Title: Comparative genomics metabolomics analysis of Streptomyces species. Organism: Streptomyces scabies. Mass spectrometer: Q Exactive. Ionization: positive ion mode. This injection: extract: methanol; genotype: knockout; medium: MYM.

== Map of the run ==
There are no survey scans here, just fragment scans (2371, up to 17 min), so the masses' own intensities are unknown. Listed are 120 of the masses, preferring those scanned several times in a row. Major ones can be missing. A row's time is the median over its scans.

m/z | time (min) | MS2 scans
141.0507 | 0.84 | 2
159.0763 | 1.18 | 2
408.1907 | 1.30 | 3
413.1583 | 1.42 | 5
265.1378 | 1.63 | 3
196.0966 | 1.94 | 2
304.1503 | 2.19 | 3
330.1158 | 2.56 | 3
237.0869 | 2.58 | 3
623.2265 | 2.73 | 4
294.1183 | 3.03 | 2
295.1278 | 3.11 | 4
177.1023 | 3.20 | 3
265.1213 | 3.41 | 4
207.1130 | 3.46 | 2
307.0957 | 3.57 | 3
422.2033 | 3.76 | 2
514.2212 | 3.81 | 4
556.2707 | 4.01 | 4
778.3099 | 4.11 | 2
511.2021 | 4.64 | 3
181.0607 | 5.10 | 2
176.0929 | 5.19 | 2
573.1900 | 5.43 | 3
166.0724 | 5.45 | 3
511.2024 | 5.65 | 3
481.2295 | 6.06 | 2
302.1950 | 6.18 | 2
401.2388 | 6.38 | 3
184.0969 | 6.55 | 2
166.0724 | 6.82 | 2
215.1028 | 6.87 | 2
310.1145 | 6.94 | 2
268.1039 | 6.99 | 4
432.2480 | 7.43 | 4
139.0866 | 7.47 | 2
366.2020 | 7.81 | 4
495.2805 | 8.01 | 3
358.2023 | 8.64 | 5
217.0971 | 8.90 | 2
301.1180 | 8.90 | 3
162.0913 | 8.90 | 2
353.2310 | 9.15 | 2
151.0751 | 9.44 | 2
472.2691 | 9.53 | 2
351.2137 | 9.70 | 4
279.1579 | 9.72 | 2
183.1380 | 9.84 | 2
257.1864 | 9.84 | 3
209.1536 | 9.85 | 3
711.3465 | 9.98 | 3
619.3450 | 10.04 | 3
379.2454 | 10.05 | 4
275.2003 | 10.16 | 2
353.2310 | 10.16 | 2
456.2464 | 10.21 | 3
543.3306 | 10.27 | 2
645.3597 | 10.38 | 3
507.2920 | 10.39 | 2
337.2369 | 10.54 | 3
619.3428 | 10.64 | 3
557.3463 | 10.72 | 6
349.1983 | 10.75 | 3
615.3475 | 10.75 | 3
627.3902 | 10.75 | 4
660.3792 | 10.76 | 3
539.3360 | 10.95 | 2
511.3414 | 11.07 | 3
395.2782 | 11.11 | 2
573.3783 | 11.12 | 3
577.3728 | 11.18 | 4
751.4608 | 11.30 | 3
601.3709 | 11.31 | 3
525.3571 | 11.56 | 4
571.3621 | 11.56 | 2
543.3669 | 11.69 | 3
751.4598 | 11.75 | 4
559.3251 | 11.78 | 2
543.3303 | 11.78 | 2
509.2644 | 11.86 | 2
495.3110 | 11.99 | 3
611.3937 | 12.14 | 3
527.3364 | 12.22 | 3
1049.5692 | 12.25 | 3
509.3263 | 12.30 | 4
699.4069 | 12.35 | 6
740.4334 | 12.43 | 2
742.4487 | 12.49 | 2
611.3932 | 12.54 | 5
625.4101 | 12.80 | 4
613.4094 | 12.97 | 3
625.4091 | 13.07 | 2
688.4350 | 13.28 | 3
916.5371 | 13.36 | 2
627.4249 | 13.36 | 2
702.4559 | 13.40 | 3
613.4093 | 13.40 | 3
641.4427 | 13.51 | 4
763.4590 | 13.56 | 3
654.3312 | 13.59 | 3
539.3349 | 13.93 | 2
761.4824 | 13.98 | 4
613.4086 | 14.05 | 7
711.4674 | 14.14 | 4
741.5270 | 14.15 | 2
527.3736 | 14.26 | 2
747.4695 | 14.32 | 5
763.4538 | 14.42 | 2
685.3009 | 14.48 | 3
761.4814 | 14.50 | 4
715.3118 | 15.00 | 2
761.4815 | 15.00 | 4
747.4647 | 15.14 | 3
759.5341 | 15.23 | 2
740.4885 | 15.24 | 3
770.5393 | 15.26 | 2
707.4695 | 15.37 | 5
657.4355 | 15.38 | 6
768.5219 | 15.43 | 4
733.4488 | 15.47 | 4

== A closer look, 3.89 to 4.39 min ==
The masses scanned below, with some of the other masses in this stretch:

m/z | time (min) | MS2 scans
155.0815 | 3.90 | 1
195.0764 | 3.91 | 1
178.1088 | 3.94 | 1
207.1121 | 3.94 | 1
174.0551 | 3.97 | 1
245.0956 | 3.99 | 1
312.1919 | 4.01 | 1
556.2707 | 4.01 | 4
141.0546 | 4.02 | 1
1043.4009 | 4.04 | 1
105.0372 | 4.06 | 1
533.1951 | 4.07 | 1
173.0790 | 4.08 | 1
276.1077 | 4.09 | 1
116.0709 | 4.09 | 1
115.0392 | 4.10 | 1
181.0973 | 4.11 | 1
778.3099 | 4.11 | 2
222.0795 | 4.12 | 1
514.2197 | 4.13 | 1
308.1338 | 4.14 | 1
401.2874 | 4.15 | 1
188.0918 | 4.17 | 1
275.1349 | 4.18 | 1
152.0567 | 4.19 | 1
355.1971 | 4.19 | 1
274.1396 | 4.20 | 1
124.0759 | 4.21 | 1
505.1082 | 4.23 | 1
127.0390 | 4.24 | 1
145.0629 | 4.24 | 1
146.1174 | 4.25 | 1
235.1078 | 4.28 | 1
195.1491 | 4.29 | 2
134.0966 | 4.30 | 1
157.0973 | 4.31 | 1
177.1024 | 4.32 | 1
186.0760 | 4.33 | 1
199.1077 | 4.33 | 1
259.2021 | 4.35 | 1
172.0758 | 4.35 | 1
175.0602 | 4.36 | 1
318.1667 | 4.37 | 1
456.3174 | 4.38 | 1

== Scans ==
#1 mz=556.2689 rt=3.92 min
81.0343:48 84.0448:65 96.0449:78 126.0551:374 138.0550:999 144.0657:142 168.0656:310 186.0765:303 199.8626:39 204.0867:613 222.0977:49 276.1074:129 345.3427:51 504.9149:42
C22H42N3O13+; most likely C22H38N2O13 as [M+NH4]+. No structure assigned. Class: Organooxygen compounds.
Peaks:
  m/z 81.0343 C5H5O+
  m/z 84.0448 C4H6NO+
  m/z 96.0449 C5H6NO+
  m/z 126.0551 C6H8NO2+
  m/z 138.0550 C7H8NO2+
  m/z 144.0657 C6H10NO3+
  m/z 168.0656 C8H10NO3+
  m/z 186.0765 C8H12NO4+
  m/z 204.0867 C8H14NO5+
  m/z 222.0977 C8H16NO6+
  m/z 276.1074 C11H18NO7+

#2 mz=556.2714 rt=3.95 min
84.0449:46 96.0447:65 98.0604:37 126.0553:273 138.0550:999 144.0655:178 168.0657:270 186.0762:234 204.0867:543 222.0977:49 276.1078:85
C22H42N3O13+; most likely C22H38N2O13 as [M+NH4]+. No structure assigned. Class: Organooxygen compounds.
Peaks:
  m/z 84.0449 C4H6NO+
  m/z 96.0447 C5H6NO+
  m/z 126.0553 C6H8NO2+
  m/z 138.0550 C7H8NO2+
  m/z 144.0655 C6H10NO3+
  m/z 168.0657 C8H10NO3+
  m/z 186.0762 C8H12NO4+
  m/z 204.0867 C8H14NO5+
  m/z 222.0977 C8H16NO6+
  m/z 276.1078 C11H18NO7+

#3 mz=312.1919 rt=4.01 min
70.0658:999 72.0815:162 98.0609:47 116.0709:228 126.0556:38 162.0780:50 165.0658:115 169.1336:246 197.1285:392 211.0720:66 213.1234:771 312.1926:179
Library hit: Val-pro-pro; C15H25N3O4; [M+H]+; CC(C)C(N)C(=O)N1CCCC1C(=O)N1CCCC1C(=O)O. Belongs to Organic Polymers / Polypeptides.
Peaks:
  m/z 70.0658 C4H8N+ pyrrolinium (proline/pyrrolidine immonium)
  m/z 72.0815 C4H10N+ valine immonium
  m/z 116.0709 C5H10NO2+ (piece *N1CCCC1C(=O)O)
  m/z 169.1336 C9H17N2O+ (piece *C1CCCN1C(=O)C(N)C(C)C)
  m/z 197.1285 C10H17N2O2+ (piece *C(=O)C1CCCN1C(=O)C(N)C(C)C)
  m/z 213.1234 C10H17N2O3+ (piece *N1CCCC1C(=O)N1CCCC1C(=O)O)
  m/z 312.1926 C15H26N3O4+ precursor

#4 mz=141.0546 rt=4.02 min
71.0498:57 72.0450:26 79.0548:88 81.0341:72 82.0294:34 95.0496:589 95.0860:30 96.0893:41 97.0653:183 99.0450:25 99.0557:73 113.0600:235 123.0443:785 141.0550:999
Level 3: related to the [M+H-H2O]+ ion of 3,4-dihydroxyphenylglycol, OCC(O)c1ccc(O)c(O)c1, with -C (-12.0000 Da). That gives C7H9O3+. The formula is firmer than the structure.
Peaks:
  m/z 71.0498 C4H7O+ loss of C3H2O2
  m/z 79.0548 C6H7+ loss of CH2O3
  m/z 81.0341 C5H5O+ loss of C2H4O2
  m/z 95.0496 C6H7O+ loss of CH2O2
  m/z 97.0653 C6H9O+ loss of CO2
  m/z 99.0450 C5H7O2+ loss of C2H2O
  m/z 113.0600 C6H9O2+ loss of CO
  m/z 123.0443 C7H7O2+ loss of H2O
  m/z 141.0550 C7H9O3+ precursor

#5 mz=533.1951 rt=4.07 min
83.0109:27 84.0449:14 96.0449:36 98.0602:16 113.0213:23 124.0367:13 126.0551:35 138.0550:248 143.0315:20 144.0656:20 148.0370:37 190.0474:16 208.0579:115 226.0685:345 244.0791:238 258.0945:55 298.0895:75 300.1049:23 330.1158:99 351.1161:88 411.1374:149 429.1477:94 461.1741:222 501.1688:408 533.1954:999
C20H34N2NaO13+; most likely C20H34N2O13 as [M+Na]+. No structure assigned. Class: Organooxygen compounds.
Structure candidates for C20H34N2O13 [M+Na]+, most likely first:
  COC1OC(CO)C(OC2OC(CO)C(O)C(O)C2NC(C)=O)C(OC(C)C(=O)O)C1NC(C)=O (in silico), p=0.18
  something else, p=0.82
Peaks:
  m/z 83.0109 C2H4NaO2+
  m/z 96.0449 C5H6NO+
  m/z 113.0213 C3H6NaO3+
  m/z 126.0551 C6H8NO2+
  m/z 138.0550 C7H8NO2+
  m/z 143.0315 C4H8NaO4+
  m/z 144.0656 C6H10NO3+
  m/z 148.0370 C6H7NNaO2+
  m/z 208.0579 C8H11NNaO4+
  m/z 226.0685 C8H13NNaO5+
  m/z 244.0791 C8H15NNaO6+
  m/z 258.0945 C9H17NNaO6+
  m/z 298.0895 C11H17NNaO7+
  m/z 300.1049 C11H19NNaO7+
  m/z 330.1158 C12H21NNaO8+
  m/z 351.1161 C14H20N2NaO7+
  m/z 411.1374 C16H24N2NaO9+
  m/z 429.1477 C16H26N2NaO10+
  m/z 461.1741 C17H30N2NaO11+ loss of C3H4O2
  m/z 501.1688 C19H30N2NaO12+ loss of CH4O
  m/z 533.1954 C20H34N2NaO13+ precursor

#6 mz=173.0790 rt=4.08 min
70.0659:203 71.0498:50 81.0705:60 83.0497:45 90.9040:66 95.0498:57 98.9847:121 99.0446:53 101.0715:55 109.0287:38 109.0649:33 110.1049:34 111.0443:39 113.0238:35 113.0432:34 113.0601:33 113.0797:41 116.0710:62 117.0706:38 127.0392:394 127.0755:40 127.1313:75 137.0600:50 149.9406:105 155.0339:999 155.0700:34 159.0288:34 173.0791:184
Low-mass fragments fit 127.0392 C6H7O3+, 116.0710 C5H10NO2+, 101.0715 C4H9N2O+, 99.0446 C5H7O2+.

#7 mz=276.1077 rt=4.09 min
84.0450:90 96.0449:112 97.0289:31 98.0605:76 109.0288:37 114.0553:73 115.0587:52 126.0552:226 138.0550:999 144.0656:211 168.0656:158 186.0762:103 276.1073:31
Composition C11H18NO7+; not identified further. Class: Organooxygen compounds.
Peaks:
  m/z 84.0450 C4H6NO+
  m/z 96.0449 C5H6NO+
  m/z 98.0605 C5H8NO+
  m/z 114.0553 C5H8NO2+
  m/z 126.0552 C6H8NO2+
  m/z 138.0550 C7H8NO2+
  m/z 144.0656 C6H10NO3+
  m/z 168.0656 C8H10NO3+
  m/z 186.0762 C8H12NO4+ loss of C3H6O3
  m/z 276.1073 C11H18NO7+ precursor

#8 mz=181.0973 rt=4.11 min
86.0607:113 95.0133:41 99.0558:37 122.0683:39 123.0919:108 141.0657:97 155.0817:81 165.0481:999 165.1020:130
Ion formula probably C9H13N2O2+. Much of the strong signal is not assigned to this ion.

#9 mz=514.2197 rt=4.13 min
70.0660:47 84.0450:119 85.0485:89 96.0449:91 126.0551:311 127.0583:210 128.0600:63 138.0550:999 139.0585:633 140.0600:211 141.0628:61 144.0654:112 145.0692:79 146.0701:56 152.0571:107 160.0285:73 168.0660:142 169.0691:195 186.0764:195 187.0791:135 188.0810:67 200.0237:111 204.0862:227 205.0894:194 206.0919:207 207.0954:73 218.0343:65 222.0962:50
Low-mass fragments fit 168.0660 C8H10NO3+, 144.0654 C6H10NO3+, 138.0550 C7H8NO2+, 126.0551 C6H8NO2+, 96.0449 C5H6NO+, 84.0450 C4H6NO+.

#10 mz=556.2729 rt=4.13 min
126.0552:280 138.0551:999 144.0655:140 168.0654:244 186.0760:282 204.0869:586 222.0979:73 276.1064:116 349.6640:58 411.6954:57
C22H42N3O13+; most likely C22H38N2O13 as [M+NH4]+. No structure assigned. Class: Organooxygen compounds.
Peaks:
  m/z 126.0552 C6H8NO2+
  m/z 138.0551 C7H8NO2+
  m/z 144.0655 C6H10NO3+
  m/z 168.0654 C8H10NO3+
  m/z 186.0760 C8H12NO4+
  m/z 204.0869 C8H14NO5+
  m/z 222.0979 C8H16NO6+

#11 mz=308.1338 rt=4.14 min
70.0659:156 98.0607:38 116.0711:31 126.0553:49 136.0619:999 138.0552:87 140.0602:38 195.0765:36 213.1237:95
Composition C12H22NO8+; not identified further. A better scan would help confirm this.

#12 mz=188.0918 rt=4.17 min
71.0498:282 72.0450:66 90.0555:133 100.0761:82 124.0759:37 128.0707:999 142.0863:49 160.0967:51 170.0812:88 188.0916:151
Composition C8H14NO4+; not identified further.
Peaks:
  m/z 71.0498 C4H7O+
  m/z 72.0450 C3H6NO+
  m/z 90.0555 C3H8NO2+ loss of C5H6O2
  m/z 100.0761 C5H10NO+ loss of C3H4O3
  m/z 128.0707 C6H10NO2+ loss of C2H4O2
  m/z 142.0863 C7H12NO2+ loss of CH2O2
  m/z 160.0967 C7H14NO3+ loss of CO
  m/z 170.0812 C8H12NO3+ loss of H2O
  m/z 188.0916 C8H14NO4+ precursor

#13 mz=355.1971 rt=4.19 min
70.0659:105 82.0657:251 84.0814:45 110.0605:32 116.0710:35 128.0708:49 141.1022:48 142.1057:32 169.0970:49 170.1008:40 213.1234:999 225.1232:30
C16H27N4O5+; most likely C16H26N4O5 as [M+H]+. No structure assigned. Class: Polypeptides.
Structure candidates for C16H26N4O5 [M+H]+, most likely first:
  Ala-Ala-Pro-Pro, CC(N)C(=O)NC(C)C(=O)N1CCCC1C(=O)N1CCCC1C(=O)O, p=0.18
  CC(N)C(=O)N1CCCC1C(=O)NC(C)C(=O)N1CCCC1C(=O)O, p=0.09
  something else, p=0.73
Peaks:
  m/z 70.0659 C4H8N+
  m/z 82.0657 C5H8N+
  m/z 84.0814 C5H10N+
  m/z 128.0708 C6H10NO2+
  m/z 141.1022 C7H13N2O+
  m/z 169.0970 C8H13N2O2+
  m/z 213.1234 C10H17N2O3+

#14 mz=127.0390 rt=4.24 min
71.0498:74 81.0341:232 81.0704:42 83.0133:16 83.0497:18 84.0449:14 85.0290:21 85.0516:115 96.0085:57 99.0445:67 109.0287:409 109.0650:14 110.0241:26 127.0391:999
Composition C6H7O3+; not identified further.
Peaks:
  m/z 71.0498 C4H7O+ loss of C2O2
  m/z 81.0341 C5H5O+ loss of CH2O2
  m/z 83.0497 C5H7O+ loss of CO2
  m/z 85.0290 C4H5O2+ loss of C2H2O
  m/z 99.0445 C5H7O2+ loss of CO
  m/z 109.0287 C6H5O2+ loss of H2O
  m/z 127.0391 C6H7O3+ precursor

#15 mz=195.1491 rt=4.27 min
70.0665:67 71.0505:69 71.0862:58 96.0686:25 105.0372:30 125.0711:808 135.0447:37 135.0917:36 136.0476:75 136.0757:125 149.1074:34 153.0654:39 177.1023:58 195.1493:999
Composition C11H19N2O+; not identified further.
Peaks:
  m/z 71.0862 C5H11+
  m/z 125.0711 C6H9N2O+ loss of C5H10
  m/z 135.0917 C8H11N2+ loss of C3H8O
  m/z 136.0757 C8H10NO+ loss of C3H9N
  m/z 149.1074 C9H13N2+ loss of C2H6O
  m/z 195.1493 C11H19N2O+ precursor

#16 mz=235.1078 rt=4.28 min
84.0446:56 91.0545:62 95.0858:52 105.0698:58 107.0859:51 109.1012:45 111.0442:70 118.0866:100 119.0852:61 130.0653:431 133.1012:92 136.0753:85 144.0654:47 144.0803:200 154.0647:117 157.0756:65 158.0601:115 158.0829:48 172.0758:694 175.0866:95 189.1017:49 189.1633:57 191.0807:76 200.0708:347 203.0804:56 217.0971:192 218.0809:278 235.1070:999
C12H15N2O3+; most likely C12H14N2O3 as [M+H]+. No structure assigned.
Peaks:
  m/z 84.0446 C4H6NO+
  m/z 91.0545 C7H7+
  m/z 95.0858 C7H11+
  m/z 105.0698 C8H9+
  m/z 107.0859 C8H11+
  m/z 109.1012 C8H13+
  m/z 111.0442 C6H7O2+
  m/z 119.0852 C9H11+
  m/z 130.0653 C9H8N+
  m/z 133.1012 C10H13+
  m/z 136.0753 C8H10NO+ loss of C4H5NO2
  m/z 144.0654 C6H10NO3+ loss of C6H5N
  m/z 144.0803 C10H10N+ loss of C2H5NO3
  m/z 154.0647 C11H8N+
  m/z 157.0756 C10H9N2+ loss of C2H6O3
  m/z 158.0601 C10H8NO+ loss of C2H7NO2
  m/z 172.0758 C11H10NO+ loss of CH5NO2
  m/z 175.0866 C10H11N2O+ loss of C2H4O2
  m/z 189.1017 C11H13N2O+ loss of CH2O2
  m/z 200.0708 C12H10NO2+ loss of H2O + NH3
  m/z 217.0971 C12H13N2O2+ loss of H2O
  m/z 218.0809 C12H12NO3+ loss of NH3
  m/z 235.1070 C12H15N2O3+ precursor

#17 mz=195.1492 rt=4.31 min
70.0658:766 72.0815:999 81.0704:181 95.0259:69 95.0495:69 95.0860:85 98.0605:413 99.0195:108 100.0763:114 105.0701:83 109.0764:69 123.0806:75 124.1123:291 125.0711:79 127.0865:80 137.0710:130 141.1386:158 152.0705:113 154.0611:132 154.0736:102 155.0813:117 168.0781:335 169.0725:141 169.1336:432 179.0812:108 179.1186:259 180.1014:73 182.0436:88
Ion formula probably C11H19N2O+.
Peaks:
  m/z 70.0658 C4H8N+
  m/z 72.0815 C4H10N+
  m/z 81.0704 C6H9+
  m/z 95.0495 C6H7O+
  m/z 95.0860 C7H11+
  m/z 98.0605 C5H8NO+ loss of C6H11N
  m/z 100.0763 C5H10NO+ loss of C6H9N
  m/z 105.0701 C8H9+ loss of C3H10N2O
  m/z 109.0764 C6H9N2+ loss of C5H10O
  m/z 123.0806 C8H11O+ loss of C3H8N2
  m/z 124.1123 C8H14N+ loss of C3H5NO
  m/z 125.0711 C6H9N2O+ loss of C5H10
  m/z 127.0865 C6H11N2O+ loss of C5H8
  m/z 137.0710 C7H9N2O+ loss of C4H10
  m/z 141.1386 C8H17N2+ loss of C3H2O
  m/z 169.1336 C9H17N2O+ loss of C2H2
  m/z 179.1186 C10H15N2O+ loss of CH4

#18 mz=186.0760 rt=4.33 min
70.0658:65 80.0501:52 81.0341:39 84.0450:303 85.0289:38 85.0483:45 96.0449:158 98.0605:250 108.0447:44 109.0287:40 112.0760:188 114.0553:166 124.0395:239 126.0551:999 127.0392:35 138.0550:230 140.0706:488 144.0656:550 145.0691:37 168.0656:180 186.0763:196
Composition C8H12NO4+; not identified further.
Peaks:
  m/z 70.0658 C4H8N+
  m/z 80.0501 C5H6N+
  m/z 84.0450 C4H6NO+
  m/z 96.0449 C5H6NO+ loss of C3H6O3
  m/z 98.0605 C5H8NO+ loss of C3H4O3
  m/z 108.0447 C6H6NO+ loss of C2H6O3
  m/z 112.0760 C6H10NO+ loss of C2H2O3
  m/z 114.0553 C5H8NO2+ loss of C3H4O2
  m/z 124.0395 C6H6NO2+ loss of C2H6O2
  m/z 126.0551 C6H8NO2+ loss of C2H4O2
  m/z 138.0550 C7H8NO2+ loss of CH4O2
  m/z 140.0706 C7H10NO2+ loss of CH2O2
  m/z 144.0656 C6H10NO3+ loss of C2H2O
  m/z 168.0656 C8H10NO3+ loss of H2O
  m/z 186.0763 C8H12NO4+ precursor

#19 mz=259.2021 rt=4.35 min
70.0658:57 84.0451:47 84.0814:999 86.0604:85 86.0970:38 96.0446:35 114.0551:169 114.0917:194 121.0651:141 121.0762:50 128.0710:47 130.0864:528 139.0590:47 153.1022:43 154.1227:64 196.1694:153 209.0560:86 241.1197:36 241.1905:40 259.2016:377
C13H27N2O3+; most likely C13H26N2O3 as [M+H]+. No structure assigned. Class: Carboxylic acids and derivatives.
Structure candidates for C13H26N2O3 [M+H]+, most likely first:
  2-amino-6-(heptanoylamino)hexanoic acid, CCCCCCC(=O)NCCCCC(N)C(=O)O (in silico), p=0.05
  6-amino-2-(heptanoylamino)hexanoic acid, CCCCCCC(=O)NC(CCCCN)C(=O)O (in silico), p=0.05
  something else, p=0.90
Peaks:
  m/z 70.0658 C4H8N+
  m/z 84.0451 C4H6NO+
  m/z 84.0814 C5H10N+
  m/z 86.0604 C4H8NO+
  m/z 114.0551 C5H8NO2+
  m/z 114.0917 C6H12NO+
  m/z 121.0651 C8H9O+
  m/z 121.0762 C7H9N2+
  m/z 128.0710 C6H10NO2+
  m/z 130.0864 C6H12NO2+
  m/z 154.1227 C9H16NO+
  m/z 196.1694 C12H22NO+ loss of CH5NO2
  m/z 259.2016 C13H27N2O3+ precursor

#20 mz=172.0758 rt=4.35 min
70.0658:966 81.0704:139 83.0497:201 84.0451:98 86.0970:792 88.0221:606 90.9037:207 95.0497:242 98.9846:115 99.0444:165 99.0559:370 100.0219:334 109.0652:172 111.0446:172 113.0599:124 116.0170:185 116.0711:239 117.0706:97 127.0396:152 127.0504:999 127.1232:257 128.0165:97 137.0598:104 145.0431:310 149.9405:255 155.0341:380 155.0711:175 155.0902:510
Ion formula probably C11H10NO+. May be an in-source fragment. Much of the strong signal is not assigned to this ion.

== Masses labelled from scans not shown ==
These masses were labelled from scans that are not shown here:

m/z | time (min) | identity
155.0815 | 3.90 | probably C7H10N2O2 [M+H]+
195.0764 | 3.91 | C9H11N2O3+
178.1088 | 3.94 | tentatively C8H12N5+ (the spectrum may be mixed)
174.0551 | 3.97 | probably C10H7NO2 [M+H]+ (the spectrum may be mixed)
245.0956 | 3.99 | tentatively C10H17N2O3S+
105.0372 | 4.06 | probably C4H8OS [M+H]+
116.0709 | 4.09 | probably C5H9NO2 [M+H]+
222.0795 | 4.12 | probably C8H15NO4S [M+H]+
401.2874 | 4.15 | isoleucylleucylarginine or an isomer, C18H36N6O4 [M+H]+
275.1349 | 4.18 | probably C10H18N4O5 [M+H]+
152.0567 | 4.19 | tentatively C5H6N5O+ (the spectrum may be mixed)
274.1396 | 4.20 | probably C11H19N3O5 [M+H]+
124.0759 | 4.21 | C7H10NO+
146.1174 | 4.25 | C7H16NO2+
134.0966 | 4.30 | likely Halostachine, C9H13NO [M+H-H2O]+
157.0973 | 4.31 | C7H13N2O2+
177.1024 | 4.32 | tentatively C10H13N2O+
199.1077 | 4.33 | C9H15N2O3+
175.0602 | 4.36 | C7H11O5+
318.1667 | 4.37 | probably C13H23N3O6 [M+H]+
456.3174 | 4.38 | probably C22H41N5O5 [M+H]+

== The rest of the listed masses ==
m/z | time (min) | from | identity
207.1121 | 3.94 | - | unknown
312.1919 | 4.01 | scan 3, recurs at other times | putatively Val-pro-pro, C15H25N3O4 [M+H]+ (perhaps background, or a peak's tail)
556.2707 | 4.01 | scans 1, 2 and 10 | probably C22H38N2O13 [M+NH4]+
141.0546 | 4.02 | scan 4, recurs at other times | C7H9O3+ (perhaps background, or a peak's tail)
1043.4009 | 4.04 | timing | probably [2M+Na]+ of the molecule that gives 533.1951 (C20H34N2O13)
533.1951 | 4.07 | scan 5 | probably C20H34N2O13 [M+Na]+
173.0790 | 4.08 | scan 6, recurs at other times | unknown (perhaps background, or a peak's tail)
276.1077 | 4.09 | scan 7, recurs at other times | C11H18NO7+ (perhaps background, or a peak's tail)
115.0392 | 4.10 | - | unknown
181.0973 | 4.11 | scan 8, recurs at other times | tentatively C9H13N2O2+ (the spectrum may be mixed) (perhaps background, or a peak's tail)
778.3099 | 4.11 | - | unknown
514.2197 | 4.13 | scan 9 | unknown
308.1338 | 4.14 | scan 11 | probably C12H22NO8+
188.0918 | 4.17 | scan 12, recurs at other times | C8H14NO4+ (perhaps background, or a peak's tail)
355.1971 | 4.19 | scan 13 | probably C16H26N4O5 [M+H]+
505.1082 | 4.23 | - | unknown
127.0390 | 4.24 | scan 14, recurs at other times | C6H7O3+ (perhaps background, or a peak's tail)
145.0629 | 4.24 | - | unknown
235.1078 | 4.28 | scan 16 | probably C12H14N2O3 [M+H]+
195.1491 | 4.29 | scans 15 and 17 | C11H19N2O+
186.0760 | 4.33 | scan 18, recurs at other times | C8H12NO4+ (perhaps background, or a peak's tail)
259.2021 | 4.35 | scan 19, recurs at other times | probably C13H26N2O3 [M+H]+ (perhaps background, or a peak's tail)
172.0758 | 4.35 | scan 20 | tentatively C11H10NO+ (the spectrum may be mixed)

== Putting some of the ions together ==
- At 4.07 min, 2 masses probably come from one molecule, C20H34N2O13: 533.1951 [M+Na]+ and 1043.4009 [2M+Na]+.